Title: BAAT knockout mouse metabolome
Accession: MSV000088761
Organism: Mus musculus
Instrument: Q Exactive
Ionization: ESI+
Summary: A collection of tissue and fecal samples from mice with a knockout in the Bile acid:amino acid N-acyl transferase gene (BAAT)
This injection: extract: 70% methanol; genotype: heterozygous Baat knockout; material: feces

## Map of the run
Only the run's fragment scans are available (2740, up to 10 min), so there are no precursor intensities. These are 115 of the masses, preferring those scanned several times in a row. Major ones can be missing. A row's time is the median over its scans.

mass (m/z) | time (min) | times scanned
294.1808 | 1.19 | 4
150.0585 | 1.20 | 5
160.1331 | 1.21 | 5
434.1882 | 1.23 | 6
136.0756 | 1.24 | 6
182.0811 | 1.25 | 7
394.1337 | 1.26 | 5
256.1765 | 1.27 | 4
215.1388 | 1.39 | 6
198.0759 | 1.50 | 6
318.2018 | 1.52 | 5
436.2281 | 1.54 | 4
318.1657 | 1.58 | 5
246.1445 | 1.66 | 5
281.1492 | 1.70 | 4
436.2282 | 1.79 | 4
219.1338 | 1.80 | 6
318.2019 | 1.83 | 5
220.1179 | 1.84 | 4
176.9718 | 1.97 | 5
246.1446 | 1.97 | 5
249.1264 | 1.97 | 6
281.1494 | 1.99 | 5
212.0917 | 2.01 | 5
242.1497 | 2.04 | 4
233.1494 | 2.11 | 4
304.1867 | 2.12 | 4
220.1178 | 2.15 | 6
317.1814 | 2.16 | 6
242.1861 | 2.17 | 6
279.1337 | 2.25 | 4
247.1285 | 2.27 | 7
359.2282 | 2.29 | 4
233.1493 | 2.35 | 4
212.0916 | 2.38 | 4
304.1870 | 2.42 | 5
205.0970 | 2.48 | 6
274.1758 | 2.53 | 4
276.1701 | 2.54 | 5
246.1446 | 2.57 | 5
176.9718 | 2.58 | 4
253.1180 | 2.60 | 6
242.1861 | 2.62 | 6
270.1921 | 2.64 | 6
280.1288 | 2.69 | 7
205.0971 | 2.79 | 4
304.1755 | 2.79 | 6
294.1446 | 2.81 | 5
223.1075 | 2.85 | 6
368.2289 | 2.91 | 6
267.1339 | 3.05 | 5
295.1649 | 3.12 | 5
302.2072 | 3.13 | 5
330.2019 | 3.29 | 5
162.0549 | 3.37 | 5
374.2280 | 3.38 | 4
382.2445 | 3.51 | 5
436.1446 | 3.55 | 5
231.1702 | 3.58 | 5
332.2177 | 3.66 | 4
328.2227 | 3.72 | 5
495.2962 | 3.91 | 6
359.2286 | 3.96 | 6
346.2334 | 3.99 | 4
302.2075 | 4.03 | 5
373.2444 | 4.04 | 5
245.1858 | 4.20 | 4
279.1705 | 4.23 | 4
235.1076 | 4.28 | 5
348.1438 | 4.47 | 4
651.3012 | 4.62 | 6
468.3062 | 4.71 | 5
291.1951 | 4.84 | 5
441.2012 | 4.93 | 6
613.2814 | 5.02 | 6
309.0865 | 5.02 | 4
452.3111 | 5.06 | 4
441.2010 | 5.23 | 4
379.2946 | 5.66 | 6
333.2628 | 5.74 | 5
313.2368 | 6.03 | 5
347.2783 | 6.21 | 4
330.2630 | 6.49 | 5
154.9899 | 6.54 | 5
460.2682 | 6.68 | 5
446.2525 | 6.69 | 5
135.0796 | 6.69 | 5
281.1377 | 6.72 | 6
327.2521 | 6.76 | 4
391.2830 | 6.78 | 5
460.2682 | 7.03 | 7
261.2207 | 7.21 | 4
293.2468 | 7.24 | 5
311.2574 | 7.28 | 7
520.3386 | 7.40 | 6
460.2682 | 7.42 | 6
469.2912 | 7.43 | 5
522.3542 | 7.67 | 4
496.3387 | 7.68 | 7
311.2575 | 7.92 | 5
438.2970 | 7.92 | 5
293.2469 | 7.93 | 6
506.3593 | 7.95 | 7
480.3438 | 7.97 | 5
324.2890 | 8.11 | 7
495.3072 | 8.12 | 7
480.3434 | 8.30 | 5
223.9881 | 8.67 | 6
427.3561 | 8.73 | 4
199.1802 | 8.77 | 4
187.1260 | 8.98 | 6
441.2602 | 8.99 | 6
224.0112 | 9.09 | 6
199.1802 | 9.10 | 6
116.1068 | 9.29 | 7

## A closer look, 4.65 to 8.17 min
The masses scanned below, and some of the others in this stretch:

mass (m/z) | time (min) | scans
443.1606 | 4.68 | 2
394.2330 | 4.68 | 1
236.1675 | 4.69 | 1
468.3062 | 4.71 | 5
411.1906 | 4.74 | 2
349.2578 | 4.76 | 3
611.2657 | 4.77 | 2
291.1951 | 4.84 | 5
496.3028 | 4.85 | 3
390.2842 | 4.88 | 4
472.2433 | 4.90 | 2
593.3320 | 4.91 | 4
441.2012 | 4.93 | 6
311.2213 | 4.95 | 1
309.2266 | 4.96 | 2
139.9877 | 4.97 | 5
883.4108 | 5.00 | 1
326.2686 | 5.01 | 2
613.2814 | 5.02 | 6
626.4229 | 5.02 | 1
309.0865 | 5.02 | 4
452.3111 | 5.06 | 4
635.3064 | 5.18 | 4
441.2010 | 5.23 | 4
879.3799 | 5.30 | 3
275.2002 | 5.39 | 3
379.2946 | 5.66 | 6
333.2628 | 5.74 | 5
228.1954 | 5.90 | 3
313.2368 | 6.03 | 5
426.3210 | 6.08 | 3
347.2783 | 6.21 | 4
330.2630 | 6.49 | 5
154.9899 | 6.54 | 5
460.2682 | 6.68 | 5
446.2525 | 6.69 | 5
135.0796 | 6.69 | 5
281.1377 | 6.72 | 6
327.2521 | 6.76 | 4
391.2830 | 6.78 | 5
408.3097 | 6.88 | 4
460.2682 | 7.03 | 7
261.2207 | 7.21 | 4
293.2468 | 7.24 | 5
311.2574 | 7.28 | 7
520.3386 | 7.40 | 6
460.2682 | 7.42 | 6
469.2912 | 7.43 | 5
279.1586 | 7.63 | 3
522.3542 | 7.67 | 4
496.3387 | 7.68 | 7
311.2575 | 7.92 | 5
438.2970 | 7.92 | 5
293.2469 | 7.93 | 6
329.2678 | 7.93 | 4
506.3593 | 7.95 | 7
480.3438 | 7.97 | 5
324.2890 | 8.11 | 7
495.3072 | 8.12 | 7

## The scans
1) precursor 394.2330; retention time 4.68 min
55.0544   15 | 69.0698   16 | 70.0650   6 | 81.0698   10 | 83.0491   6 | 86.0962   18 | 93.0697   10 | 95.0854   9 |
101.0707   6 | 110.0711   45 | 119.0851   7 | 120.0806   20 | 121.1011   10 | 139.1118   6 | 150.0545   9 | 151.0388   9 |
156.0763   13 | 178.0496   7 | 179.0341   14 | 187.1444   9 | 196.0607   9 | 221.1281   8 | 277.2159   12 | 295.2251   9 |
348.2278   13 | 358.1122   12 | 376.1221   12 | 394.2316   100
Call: Ranked ion formulas (unconfirmed): C20H32N3O5+, score 0.86. The first would be C20H31N3O5 as [M+H]+. Assuming C20H32N3O5+: peaks explained: 348.2278 C19H30N3O3+, 277.2159 C18H29O2+, 221.1281 C12H17N2O2+, 196.0607 C9H10NO4+, 187.1444 C9H19N2O2+, 179.0341 C9H7O4+, 178.0496 C9H8NO3+, 156.0763 C6H10N3O2+, 151.0388 C8H7O3+, 150.0545 C8H8NO2+, 139.1118 C9H15O+, 121.1011 C9H13+, 120.0806 C8H10N+, 119.0851 C9H11+, 110.0711 C5H8N3+, 101.0707 C4H9N2O+, 95.0854 C7H11+, 93.0697 C7H9+, 86.0962 C5H12N+, 83.0491 C5H7O+, 81.0698 C6H9+, 70.0650 C4H8N+, 69.0698 C5H9+, 55.0544 C4H7+. Losses from the precursor: CH2O2 to 348.2278.

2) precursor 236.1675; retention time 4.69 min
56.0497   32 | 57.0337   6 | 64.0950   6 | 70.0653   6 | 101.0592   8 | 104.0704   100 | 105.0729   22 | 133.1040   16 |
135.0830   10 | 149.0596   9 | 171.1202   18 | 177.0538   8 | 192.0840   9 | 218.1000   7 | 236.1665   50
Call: Ranked ion formulas (unconfirmed): C11H26NO2S+, score 0.83. The first would be C11H25NO2S as [M+H]+. Assuming C11H26NO2S+: fragment formulas: 171.1202 C10H19S+, 135.0830 C6H15OS+, 133.1040 C7H17S+, 104.0704 C4H10NO2+, 101.0592 C5H9O2+, 70.0653 C4H8N+, 57.0337 C3H5O+, 56.0497 C3H6N+.

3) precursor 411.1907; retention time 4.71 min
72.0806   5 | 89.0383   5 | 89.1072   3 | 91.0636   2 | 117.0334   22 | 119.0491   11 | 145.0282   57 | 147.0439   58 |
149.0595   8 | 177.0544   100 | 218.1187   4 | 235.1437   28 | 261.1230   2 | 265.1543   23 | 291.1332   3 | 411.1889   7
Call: [M+H]+ of C23H26N2O5, probably COc1cc(C=CC(=O)NCCCCNC(=O)C=Cc2ccc(O)cc2)ccc1O.
Ranked candidates for C23H26N2O5 [M+H]+: 73% COc1cc(C=CC(=O)NCCCCNC(=O)C=Cc2ccc(O)cc2)ccc1O; 4% Coumaroyl feruloylputrescine, COc1cc(C=CC(=O)N(CCCCN)C(=O)C=Cc2ccc(O)cc2)ccc1O; 23% other
Peaks: 411.1889 precursor; 265.1543 C14H21N2O3+ (C9H6O2 lost); 235.1437 C13H19N2O2+ from *NCCCCNC(=O)C=Cc1ccc(O)cc1; 177.0544 C10H9O3+ feruloyl acylium; 149.0595 C9H9O2+; 147.0439 C9H7O2+ coumaroyl acylium; 145.0282 C9H5O2+; 119.0491 C8H7O+ from *C=Cc1ccc(O)cc1; 117.0334 C8H5O+; 89.0383 C7H5+; 72.0806 C4H10N+

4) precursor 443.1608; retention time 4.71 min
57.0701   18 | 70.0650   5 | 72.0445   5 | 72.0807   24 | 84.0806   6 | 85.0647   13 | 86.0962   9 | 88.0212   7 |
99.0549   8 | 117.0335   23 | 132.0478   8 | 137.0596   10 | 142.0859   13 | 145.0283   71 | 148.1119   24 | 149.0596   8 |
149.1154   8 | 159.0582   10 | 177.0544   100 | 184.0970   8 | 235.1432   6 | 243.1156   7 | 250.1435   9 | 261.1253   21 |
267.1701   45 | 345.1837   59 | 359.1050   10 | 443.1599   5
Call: Ion C16H32N2O8PS+, likely [M+H]+ of C16H31N2O8PS; structure open. Likely class: Carboxylic acids and derivatives. A better scan would help confirm this.
Peaks: 443.1599 precursor; 345.1837 C16H29N2O4S+ (H3PO4 lost); 267.1701 C14H23N2O3+; 250.1435 C14H20NO3+; 243.1156 C11H19N2O2S+; 235.1432 C13H19N2O2+; 184.0970 C9H14NO3+; 177.0544 C10H9O3+; 159.0582 C6H11N2OS+; 149.0596 C9H9O2+; 148.1119 C10H14N+; 145.0283 C9H5O2+; 142.0859 C7H12NO2+; 137.0596 C8H9O2+; 132.0478 C5H10NOS+; 117.0335 C8H5O+; 99.0549 C4H7N2O+; 88.0212 C3H6NS+; 86.0962 C5H12N+; 85.0647 C5H9O+; 84.0806 C5H10N+; 72.0807 C4H10N+; 72.0445 C3H6NO+; 70.0650 C4H8N+; 57.0701 C4H9+

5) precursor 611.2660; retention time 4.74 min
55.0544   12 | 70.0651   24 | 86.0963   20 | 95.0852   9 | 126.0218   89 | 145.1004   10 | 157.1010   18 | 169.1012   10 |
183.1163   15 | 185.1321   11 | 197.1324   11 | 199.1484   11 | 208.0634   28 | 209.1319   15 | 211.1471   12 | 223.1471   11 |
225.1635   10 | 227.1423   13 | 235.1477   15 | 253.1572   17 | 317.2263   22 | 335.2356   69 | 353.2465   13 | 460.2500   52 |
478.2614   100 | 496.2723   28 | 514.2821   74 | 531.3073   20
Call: Ion C26H47N2O10S2+, likely [M+NH4]+ of C26H43NO10S2; structure open.
Ranked candidates for C26H43NO10S2 [M+NH4]+: 6% CC(CCC(=O)NCCS(=O)(=O)O)C1CCC2C3C(=O)CC4CC(OS(=O)(=O)O)CCC4(C)C3CC(O)C12C (in silico); 4% CC(CCC(=O)NCCS(=O)(=O)O)C1CCC2C3C(OS(=O)(=O)O)CC4CC(=O)CCC4(C)C3CC(O)C12C (in silico); 90% other
Peaks: 531.3073 C26H47N2O7S+ (SO3 lost); 514.2821 C26H44NO7S+ (H3NO3S lost); 460.2500 C23H40O7S+•; 227.1423 C16H19O+; 225.1635 C17H21+; 211.1471 C16H19+; 208.0634 C7H14NO4S+; 199.1484 C15H19+; 197.1324 C15H17+; 185.1321 C14H17+; 183.1163 C14H15+; 169.1012 C13H13+; 157.1010 C12H13+; 145.1004 C11H13+; 126.0218 C2H8NO3S+; 95.0852 C7H11+; 86.0963 C5H12N+; 70.0651 C4H8N+; 55.0544 C4H7+

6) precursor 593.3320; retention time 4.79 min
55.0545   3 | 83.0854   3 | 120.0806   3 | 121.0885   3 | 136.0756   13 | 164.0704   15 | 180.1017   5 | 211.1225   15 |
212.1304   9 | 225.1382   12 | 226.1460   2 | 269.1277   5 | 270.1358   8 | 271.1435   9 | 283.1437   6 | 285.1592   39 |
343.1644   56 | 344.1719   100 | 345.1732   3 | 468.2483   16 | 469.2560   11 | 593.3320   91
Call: Ion C33H45N4O6+, likely [M+H]+ of C33H44N4O6; structure open.
Ranked candidates for C33H44N4O6 [M+H]+: 17% CCC1=C(C)C(CC2=NC(=Cc3[nH]c(CC4NC(=O)C(C)C4CC)c(C)c3CCC(=O)O)C(CCC(=O)O)=C2C)NC1=O (in silico); 83% other
Peaks: 593.3320 precursor; 468.2483 C26H34N3O5+ (C7H11NO lost); 344.1719 C19H24N2O4+•; 343.1644 C19H23N2O4+; 285.1592 C17H21N2O2+; 283.1437 C17H19N2O2+; 271.1435 C16H19N2O2+; 269.1277 C16H17N2O2+; 225.1382 C15H17N2+; 211.1225 C14H15N2+; 180.1017 C10H14NO2+; 164.0704 C9H10NO2+; 136.0756 C8H10NO+

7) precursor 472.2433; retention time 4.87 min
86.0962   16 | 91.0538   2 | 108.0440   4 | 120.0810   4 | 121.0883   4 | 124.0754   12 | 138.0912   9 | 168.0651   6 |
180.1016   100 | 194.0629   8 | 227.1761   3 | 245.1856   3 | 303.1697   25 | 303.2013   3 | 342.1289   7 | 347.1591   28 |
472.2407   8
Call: Best ion formula, uncertain: C25H34N3O6+. Another ion of the same compound would help confirm this.
Peaks: 472.2407 precursor; 347.1591 C18H23N2O5+ (C7H11NO lost); 303.1697 C17H23N2O3+ (C8H11NO3 lost); 180.1016 C10H14NO2+; 168.0651 C8H10NO3+; 138.0912 C8H12NO+; 124.0754 C7H10NO+; 108.0440 C6H6NO+; 86.0962 C5H12N+

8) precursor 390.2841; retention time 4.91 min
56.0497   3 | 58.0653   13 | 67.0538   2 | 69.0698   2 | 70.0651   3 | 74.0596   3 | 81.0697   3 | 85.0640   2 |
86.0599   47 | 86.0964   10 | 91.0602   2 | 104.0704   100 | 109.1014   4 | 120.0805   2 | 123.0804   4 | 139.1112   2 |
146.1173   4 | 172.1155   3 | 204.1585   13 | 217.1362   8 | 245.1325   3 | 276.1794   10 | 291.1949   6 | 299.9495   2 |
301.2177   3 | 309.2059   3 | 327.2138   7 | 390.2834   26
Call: Best ion formula, uncertain: C20H40NO6+. A better scan would help confirm this.
Peaks: 390.2834 precursor; 291.1949 C18H27O3+; 276.1794 C13H26NO5+ (C7H14O lost); 204.1585 C10H22NO3+ (C10H18O3 lost); 123.0804 C8H11O+; 109.1014 C8H13+; 104.0704 C4H10NO2+; 86.0964 C5H12N+; 86.0599 C4H8NO+; 58.0653 C3H8N+

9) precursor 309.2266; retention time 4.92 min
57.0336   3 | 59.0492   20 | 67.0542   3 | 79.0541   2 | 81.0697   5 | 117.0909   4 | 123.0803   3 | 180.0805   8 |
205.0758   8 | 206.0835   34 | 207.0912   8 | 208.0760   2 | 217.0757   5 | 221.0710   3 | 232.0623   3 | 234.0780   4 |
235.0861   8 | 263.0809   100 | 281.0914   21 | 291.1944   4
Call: Best ion formula, uncertain: C15H33O6+. Some main peaks are unassigned, so the spectrum may be mixed.

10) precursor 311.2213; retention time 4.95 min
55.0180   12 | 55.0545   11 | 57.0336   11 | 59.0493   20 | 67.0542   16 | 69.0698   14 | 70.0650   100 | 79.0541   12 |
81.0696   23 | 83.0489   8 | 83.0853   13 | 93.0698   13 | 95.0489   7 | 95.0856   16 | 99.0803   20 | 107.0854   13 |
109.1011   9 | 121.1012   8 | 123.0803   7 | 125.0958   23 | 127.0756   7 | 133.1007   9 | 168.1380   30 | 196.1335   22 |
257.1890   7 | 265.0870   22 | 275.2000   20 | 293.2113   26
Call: Losses from the precursor: H2O to 293.2113, 2 H2O to 275.2000. Small ions: 133.1007 C10H13+, 127.0756 C7H11O2+, 125.0958 C8H13O+, 123.0803 C8H11O+, 121.1012 C9H13+, 109.1011 C8H13+, 107.0854 C8H11+, 99.0803 C6H11O+, 95.0856 C7H11+, 95.0489 C6H7O+, 93.0698 C7H9+, 83.0853 C6H11+, 83.0489 C5H7O+, 81.0696 C6H9+, 79.0541 C6H7+, 70.0650 C4H8N+, 69.0698 C5H9+, 67.0542 C5H7+, 59.0493 C3H7O+, 57.0336 C3H5O+, 55.0545 C4H7+, 55.0180 C3H3O+. Commonly read as 70.0650 (proline immonium), though other structures fit.

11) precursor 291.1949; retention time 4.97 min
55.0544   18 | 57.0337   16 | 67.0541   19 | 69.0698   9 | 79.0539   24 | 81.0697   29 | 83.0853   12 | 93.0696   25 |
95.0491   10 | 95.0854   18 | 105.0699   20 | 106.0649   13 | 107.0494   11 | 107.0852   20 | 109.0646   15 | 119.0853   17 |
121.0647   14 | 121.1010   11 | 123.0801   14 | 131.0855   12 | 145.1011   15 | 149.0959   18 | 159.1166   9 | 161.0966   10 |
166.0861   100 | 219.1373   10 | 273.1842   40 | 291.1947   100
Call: The ion is C18H27O3+.
Peaks: 291.1947 precursor; 273.1842 C18H25O2+ (H2O lost); 219.1373 C14H19O2+ (C4H8O lost); 161.0966 C11H13O+ (C7H14O2 lost); 159.1166 C12H15+ (C6H12O3 lost); 149.0959 C10H13O+ (C8H14O2 lost); 145.1011 C11H13+ (C7H14O3 lost); 131.0855 C10H11+ (C8H16O3 lost); 123.0801 C8H11O+ (C10H16O2 lost); 121.1010 C9H13+ (C9H14O3 lost); 121.0647 C8H9O+ (C10H18O2 lost); 119.0853 C9H11+ (C9H16O3 lost); 109.0646 C7H9O+ (C11H18O2 lost); 107.0852 C8H11+ (C10H16O3 lost); 107.0494 C7H7O+ (C11H20O2 lost); 105.0699 C8H9+ (C10H18O3 lost); 95.0854 C7H11+ (C11H16O3 lost); 95.0491 C6H7O+ (C12H20O2 lost); 93.0696 C7H9+ (C11H18O3 lost); 83.0853 C6H11+; 81.0697 C6H9+; 79.0539 C6H7+; 69.0698 C5H9+; 67.0541 C5H7+; 57.0337 C3H5O+; 55.0544 C4H7+

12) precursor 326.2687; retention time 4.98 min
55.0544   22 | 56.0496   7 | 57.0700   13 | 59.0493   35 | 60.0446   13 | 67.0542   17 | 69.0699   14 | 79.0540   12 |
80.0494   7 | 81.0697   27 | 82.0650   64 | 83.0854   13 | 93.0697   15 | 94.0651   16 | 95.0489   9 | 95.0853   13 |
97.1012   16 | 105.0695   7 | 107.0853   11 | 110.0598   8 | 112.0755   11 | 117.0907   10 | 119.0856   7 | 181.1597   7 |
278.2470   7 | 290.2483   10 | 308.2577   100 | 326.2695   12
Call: Tentatively the lipid SPB 19:3;O3 (C19H35NO3, [M+H]+).
Peaks: 326.2695 precursor; 308.2577 C19H34NO2+ (H2O lost); 290.2483 C19H32NO+ (2 H2O lost); 278.2470 C18H32NO+ (CH4O2 lost); 119.0856 C9H11+; 117.0907 C6H13O2+; 112.0755 C6H10NO+; 110.0598 C6H8NO+; 107.0853 C8H11+; 105.0695 C8H9+; 97.1012 C7H13+; 95.0853 C7H11+; 95.0489 C6H7O+; 94.0651 C6H8N+; 93.0697 C7H9+; 83.0854 C6H11+; 82.0650 C5H8N+; 81.0697 C6H9+; 80.0494 C5H6N+; 79.0540 C6H7+; 69.0699 C5H9+; 67.0542 C5H7+; 60.0446 C2H6NO+; 59.0493 C3H7O+; 57.0700 C4H9+; 56.0496 C3H6N+; 55.0544 C4H7+

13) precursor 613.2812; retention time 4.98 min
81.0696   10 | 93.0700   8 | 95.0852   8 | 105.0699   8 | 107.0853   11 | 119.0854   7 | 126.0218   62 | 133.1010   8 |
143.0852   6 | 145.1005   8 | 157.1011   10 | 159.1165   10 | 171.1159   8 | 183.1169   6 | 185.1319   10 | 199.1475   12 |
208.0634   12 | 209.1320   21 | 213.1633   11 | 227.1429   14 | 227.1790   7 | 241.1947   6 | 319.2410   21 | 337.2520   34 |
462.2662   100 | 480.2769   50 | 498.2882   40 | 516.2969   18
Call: The ion is C26H49N2O10S2+. Likely class: Steroids and steroid derivatives.
Peaks: 516.2969 C26H46NO7S+ (H3NO3S lost); 241.1947 C18H25+; 227.1790 C17H23+; 227.1429 C16H19O+; 213.1633 C16H21+; 208.0634 C7H14NO4S+; 199.1475 C15H19+; 185.1319 C14H17+; 183.1169 C14H15+; 171.1159 C13H15+; 159.1165 C12H15+; 157.1011 C12H13+; 145.1005 C11H13+; 143.0852 C11H11+; 133.1010 C10H13+; 126.0218 C2H8NO3S+; 119.0854 C9H11+; 107.0853 C8H11+; 105.0699 C8H9+; 95.0852 C7H11+; 93.0700 C7H9+; 81.0696 C6H9+

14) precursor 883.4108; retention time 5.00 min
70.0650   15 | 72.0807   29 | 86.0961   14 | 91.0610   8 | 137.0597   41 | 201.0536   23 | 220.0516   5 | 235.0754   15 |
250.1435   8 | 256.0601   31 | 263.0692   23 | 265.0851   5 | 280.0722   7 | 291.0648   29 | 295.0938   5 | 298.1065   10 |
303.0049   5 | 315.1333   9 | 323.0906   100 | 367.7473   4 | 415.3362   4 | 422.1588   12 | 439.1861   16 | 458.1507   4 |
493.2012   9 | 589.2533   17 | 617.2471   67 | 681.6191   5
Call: Small ions: 137.0597 C8H9O2+, 86.0961 C5H12N+, 72.0807 C4H10N+, 70.0650 C4H8N+. Commonly read as 70.0650 (proline immonium), though other structures fit.

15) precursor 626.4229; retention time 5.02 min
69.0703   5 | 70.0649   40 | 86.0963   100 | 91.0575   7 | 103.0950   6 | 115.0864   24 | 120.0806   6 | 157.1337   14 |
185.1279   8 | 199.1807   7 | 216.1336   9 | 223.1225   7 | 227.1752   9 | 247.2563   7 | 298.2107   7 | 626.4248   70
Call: Best ion formula, uncertain: C30H56N7O7+.
Peaks: 626.4248 precursor; 227.1752 C12H23N2O2+; 223.1225 C15H15N2+; 216.1336 C9H18N3O3+; 199.1807 C11H23N2O+; 185.1279 C9H17N2O2+; 157.1337 C8H17N2O+; 120.0806 C8H10N+; 115.0864 C5H11N2O+; 86.0963 C5H12N+; 70.0649 C4H8N+; 69.0703 C5H9+

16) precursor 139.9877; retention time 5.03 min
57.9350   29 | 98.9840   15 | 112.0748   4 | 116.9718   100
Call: Reads as inorganic or metal-containing ion.

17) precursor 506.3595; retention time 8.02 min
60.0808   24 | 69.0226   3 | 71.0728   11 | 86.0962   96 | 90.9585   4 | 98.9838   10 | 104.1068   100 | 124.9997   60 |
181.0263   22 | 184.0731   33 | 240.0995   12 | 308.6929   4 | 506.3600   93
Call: Ion C26H53NO6P+, likely [M+H]+ of C26H52NO6P; structure open.
Peaks: 506.3600 precursor; 240.0995 C8H19NO5P+; 184.0731 C5H15NO4P+; 181.0263 C5H10O5P+; 124.9997 C2H6O4P+; 104.1068 C5H14NO+; 98.9838 H4O4P+; 86.0962 C5H12N+; 60.0808 C3H10N+

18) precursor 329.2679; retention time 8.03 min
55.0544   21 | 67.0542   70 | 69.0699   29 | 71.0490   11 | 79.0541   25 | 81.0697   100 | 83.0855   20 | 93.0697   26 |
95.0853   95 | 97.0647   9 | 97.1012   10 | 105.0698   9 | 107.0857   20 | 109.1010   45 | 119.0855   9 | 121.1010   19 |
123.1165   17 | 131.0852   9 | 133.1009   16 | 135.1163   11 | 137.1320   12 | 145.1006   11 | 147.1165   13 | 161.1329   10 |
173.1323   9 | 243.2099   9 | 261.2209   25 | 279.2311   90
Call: Ion C19H37O4+, likely [M+H]+ of C19H36O4; structure open.
Peaks: 279.2311 C18H31O2+; 261.2209 C18H29O+; 243.2099 C18H27+; 173.1323 C13H17+; 161.1329 C12H17+; 147.1165 C11H15+; 145.1006 C11H13+; 137.1320 C10H17+ (C9H20O4 lost); 135.1163 C10H15+; 133.1009 C10H13+; 131.0852 C10H11+; 123.1165 C9H15+; 121.1010 C9H13+; 119.0855 C9H11+; 109.1010 C8H13+; 107.0857 C8H11+; 105.0698 C8H9+; 97.1012 C7H13+; 97.0647 C6H9O+; 95.0853 C7H11+; 93.0697 C7H9+; 83.0855 C6H11+; 81.0697 C6H9+; 79.0541 C6H7+; 71.0490 C4H7O+; 69.0699 C5H9+; 67.0542 C5H7+; 55.0544 C4H7+

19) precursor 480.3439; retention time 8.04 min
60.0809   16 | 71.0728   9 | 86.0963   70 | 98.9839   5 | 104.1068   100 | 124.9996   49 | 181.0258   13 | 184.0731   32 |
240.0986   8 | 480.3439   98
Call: The ion is C24H51NO6P+.
Peaks: 480.3439 precursor; 240.0986 C8H19NO5P+; 184.0731 C5H15NO4P+; 181.0258 C5H10O5P+; 124.9996 C2H6O4P+; 104.1068 C5H14NO+; 98.9839 H4O4P+; 86.0963 C5H12N+; 60.0809 C3H10N+

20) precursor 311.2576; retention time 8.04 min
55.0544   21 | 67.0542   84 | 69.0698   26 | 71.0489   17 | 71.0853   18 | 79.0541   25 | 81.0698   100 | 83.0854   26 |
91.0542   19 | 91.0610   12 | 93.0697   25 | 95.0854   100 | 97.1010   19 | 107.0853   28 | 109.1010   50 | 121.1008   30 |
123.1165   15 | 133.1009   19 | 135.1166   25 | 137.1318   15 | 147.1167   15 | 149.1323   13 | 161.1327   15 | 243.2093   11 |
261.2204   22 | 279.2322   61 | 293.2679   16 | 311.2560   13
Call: The ion is C19H35O3+.
Peaks: 311.2560 precursor; 279.2322 C18H31O2+ (CH4O lost); 261.2204 C18H29O+; 161.1327 C12H17+; 149.1323 C11H17+ (C8H18O3 lost); 147.1167 C11H15+; 137.1318 C10H17+ (C9H18O3 lost); 135.1166 C10H15+ (C9H20O3 lost); 133.1009 C10H13+; 123.1165 C9H15+ (C10H20O3 lost); 121.1008 C9H13+ (C10H22O3 lost); 109.1010 C8H13+; 107.0853 C8H11+; 97.1010 C7H13+; 95.0854 C7H11+; 93.0697 C7H9+; 91.0542 C7H7+; 83.0854 C6H11+; 81.0698 C6H9+; 79.0541 C6H7+; 71.0853 C5H11+; 71.0489 C4H7O+; 69.0698 C5H9+; 67.0542 C5H7+; 55.0544 C4H7+

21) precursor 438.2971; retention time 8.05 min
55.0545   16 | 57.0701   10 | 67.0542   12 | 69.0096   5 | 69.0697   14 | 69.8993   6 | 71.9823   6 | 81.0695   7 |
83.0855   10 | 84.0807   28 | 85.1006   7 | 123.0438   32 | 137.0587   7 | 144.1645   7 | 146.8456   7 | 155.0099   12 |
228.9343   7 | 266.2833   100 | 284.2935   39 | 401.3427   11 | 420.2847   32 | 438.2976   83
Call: Level 3: C21H44NO6P | [M+H]+ | LPE O-16:1 or isomer.
Peaks: 438.2976 precursor; 284.2935 C18H38NO+ (C3H7O5P lost); 266.2833 C18H36N+ (C3H9O6P lost); 155.0099 C3H8O5P+; 85.1006 C6H13+; 84.0807 C5H10N+; 83.0855 C6H11+; 81.0695 C6H9+

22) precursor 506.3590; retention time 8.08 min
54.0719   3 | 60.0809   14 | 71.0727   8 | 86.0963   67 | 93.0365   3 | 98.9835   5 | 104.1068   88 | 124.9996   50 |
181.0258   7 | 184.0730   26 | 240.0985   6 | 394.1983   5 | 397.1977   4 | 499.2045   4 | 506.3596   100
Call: Ion C26H53NO6P+, likely [M+H]+ of C26H52NO6P; structure open.
Peaks: 506.3596 precursor; 240.0985 C8H19NO5P+; 184.0730 C5H15NO4P+; 181.0258 C5H10O5P+; 124.9996 C2H6O4P+; 104.1068 C5H14NO+; 98.9835 H4O4P+; 86.0963 C5H12N+; 60.0809 C3H10N+

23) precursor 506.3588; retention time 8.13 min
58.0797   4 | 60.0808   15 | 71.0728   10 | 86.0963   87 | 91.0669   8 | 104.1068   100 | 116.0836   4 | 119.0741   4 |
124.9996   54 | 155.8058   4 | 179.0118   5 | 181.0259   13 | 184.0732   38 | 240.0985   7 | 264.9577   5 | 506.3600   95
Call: Ion C26H53NO6P+, likely [M+H]+ of C26H52NO6P; structure open.
Peaks: 506.3600 precursor; 240.0985 C8H19NO5P+; 184.0732 C5H15NO4P+; 181.0259 C5H10O5P+; 124.9996 C2H6O4P+; 104.1068 C5H14NO+; 86.0963 C5H12N+; 60.0808 C3H10N+

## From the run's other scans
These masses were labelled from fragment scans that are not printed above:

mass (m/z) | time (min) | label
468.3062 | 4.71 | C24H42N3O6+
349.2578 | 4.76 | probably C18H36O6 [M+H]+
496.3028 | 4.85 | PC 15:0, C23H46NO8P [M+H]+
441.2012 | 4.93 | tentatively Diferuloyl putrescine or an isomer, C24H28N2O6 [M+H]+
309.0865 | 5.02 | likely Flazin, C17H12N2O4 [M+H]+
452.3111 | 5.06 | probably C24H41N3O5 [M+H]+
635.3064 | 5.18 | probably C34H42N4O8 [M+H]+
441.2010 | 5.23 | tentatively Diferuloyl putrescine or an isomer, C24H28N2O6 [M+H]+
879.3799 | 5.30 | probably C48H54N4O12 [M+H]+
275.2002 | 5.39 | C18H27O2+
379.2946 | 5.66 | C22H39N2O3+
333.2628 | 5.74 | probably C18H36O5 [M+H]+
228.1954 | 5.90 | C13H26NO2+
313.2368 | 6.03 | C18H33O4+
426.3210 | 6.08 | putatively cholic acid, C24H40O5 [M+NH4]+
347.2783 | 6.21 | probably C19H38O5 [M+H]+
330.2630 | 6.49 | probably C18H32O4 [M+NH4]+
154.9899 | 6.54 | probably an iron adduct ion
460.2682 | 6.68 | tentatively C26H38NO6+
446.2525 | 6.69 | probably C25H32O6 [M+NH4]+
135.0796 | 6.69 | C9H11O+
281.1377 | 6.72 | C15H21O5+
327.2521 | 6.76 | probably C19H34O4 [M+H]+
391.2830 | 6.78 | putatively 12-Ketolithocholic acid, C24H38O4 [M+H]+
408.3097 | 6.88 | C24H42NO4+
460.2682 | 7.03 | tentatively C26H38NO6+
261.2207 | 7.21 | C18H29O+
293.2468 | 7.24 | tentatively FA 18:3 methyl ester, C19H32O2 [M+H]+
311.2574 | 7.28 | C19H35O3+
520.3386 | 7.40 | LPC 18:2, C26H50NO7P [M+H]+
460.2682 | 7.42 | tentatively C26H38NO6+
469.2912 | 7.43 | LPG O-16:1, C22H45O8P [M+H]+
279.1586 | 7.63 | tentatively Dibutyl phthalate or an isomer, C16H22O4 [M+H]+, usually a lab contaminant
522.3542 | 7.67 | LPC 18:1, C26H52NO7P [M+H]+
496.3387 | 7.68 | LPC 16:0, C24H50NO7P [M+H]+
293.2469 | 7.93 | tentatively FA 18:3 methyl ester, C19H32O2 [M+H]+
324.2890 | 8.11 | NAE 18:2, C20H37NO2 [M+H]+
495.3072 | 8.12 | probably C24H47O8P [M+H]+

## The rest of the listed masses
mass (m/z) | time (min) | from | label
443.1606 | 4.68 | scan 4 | probably C16H31N2O8PS [M+H]+
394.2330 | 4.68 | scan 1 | unknown
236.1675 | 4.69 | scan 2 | unknown
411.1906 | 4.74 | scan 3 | likely COc1cc(C=CC(=O)NCCCCNC(=O)C=Cc2ccc(O)cc2)ccc1O, C23H26N2O5 [M+H]+
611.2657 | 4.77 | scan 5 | probably C26H43NO10S2 [M+NH4]+
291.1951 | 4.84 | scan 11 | C18H27O3+
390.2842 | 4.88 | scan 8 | tentatively C20H40NO6+
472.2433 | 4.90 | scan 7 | tentatively C25H34N3O6+
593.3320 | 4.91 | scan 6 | probably C33H44N4O6 [M+H]+
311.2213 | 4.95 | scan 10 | unknown
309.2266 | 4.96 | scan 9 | tentatively C15H33O6+ (the spectrum may be mixed)
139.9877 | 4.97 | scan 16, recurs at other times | probably an inorganic or metal-containing ion (perhaps background, or a peak's tail)
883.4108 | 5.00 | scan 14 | unknown
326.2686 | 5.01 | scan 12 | tentatively SPB 19:3;O3, C19H35NO3 [M+H]+
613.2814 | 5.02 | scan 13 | C26H49N2O10S2+
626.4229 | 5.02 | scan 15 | tentatively C30H56N7O7+
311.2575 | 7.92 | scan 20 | C19H35O3+
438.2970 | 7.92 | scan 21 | tentatively LPE O-16:1 or an isomer, C21H44NO6P [M+H]+
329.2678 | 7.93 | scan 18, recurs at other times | probably C19H36O4 [M+H]+ (perhaps background, or a peak's tail)
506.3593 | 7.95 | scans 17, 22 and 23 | probably C26H52NO6P [M+H]+
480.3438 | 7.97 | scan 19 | C24H51NO6P+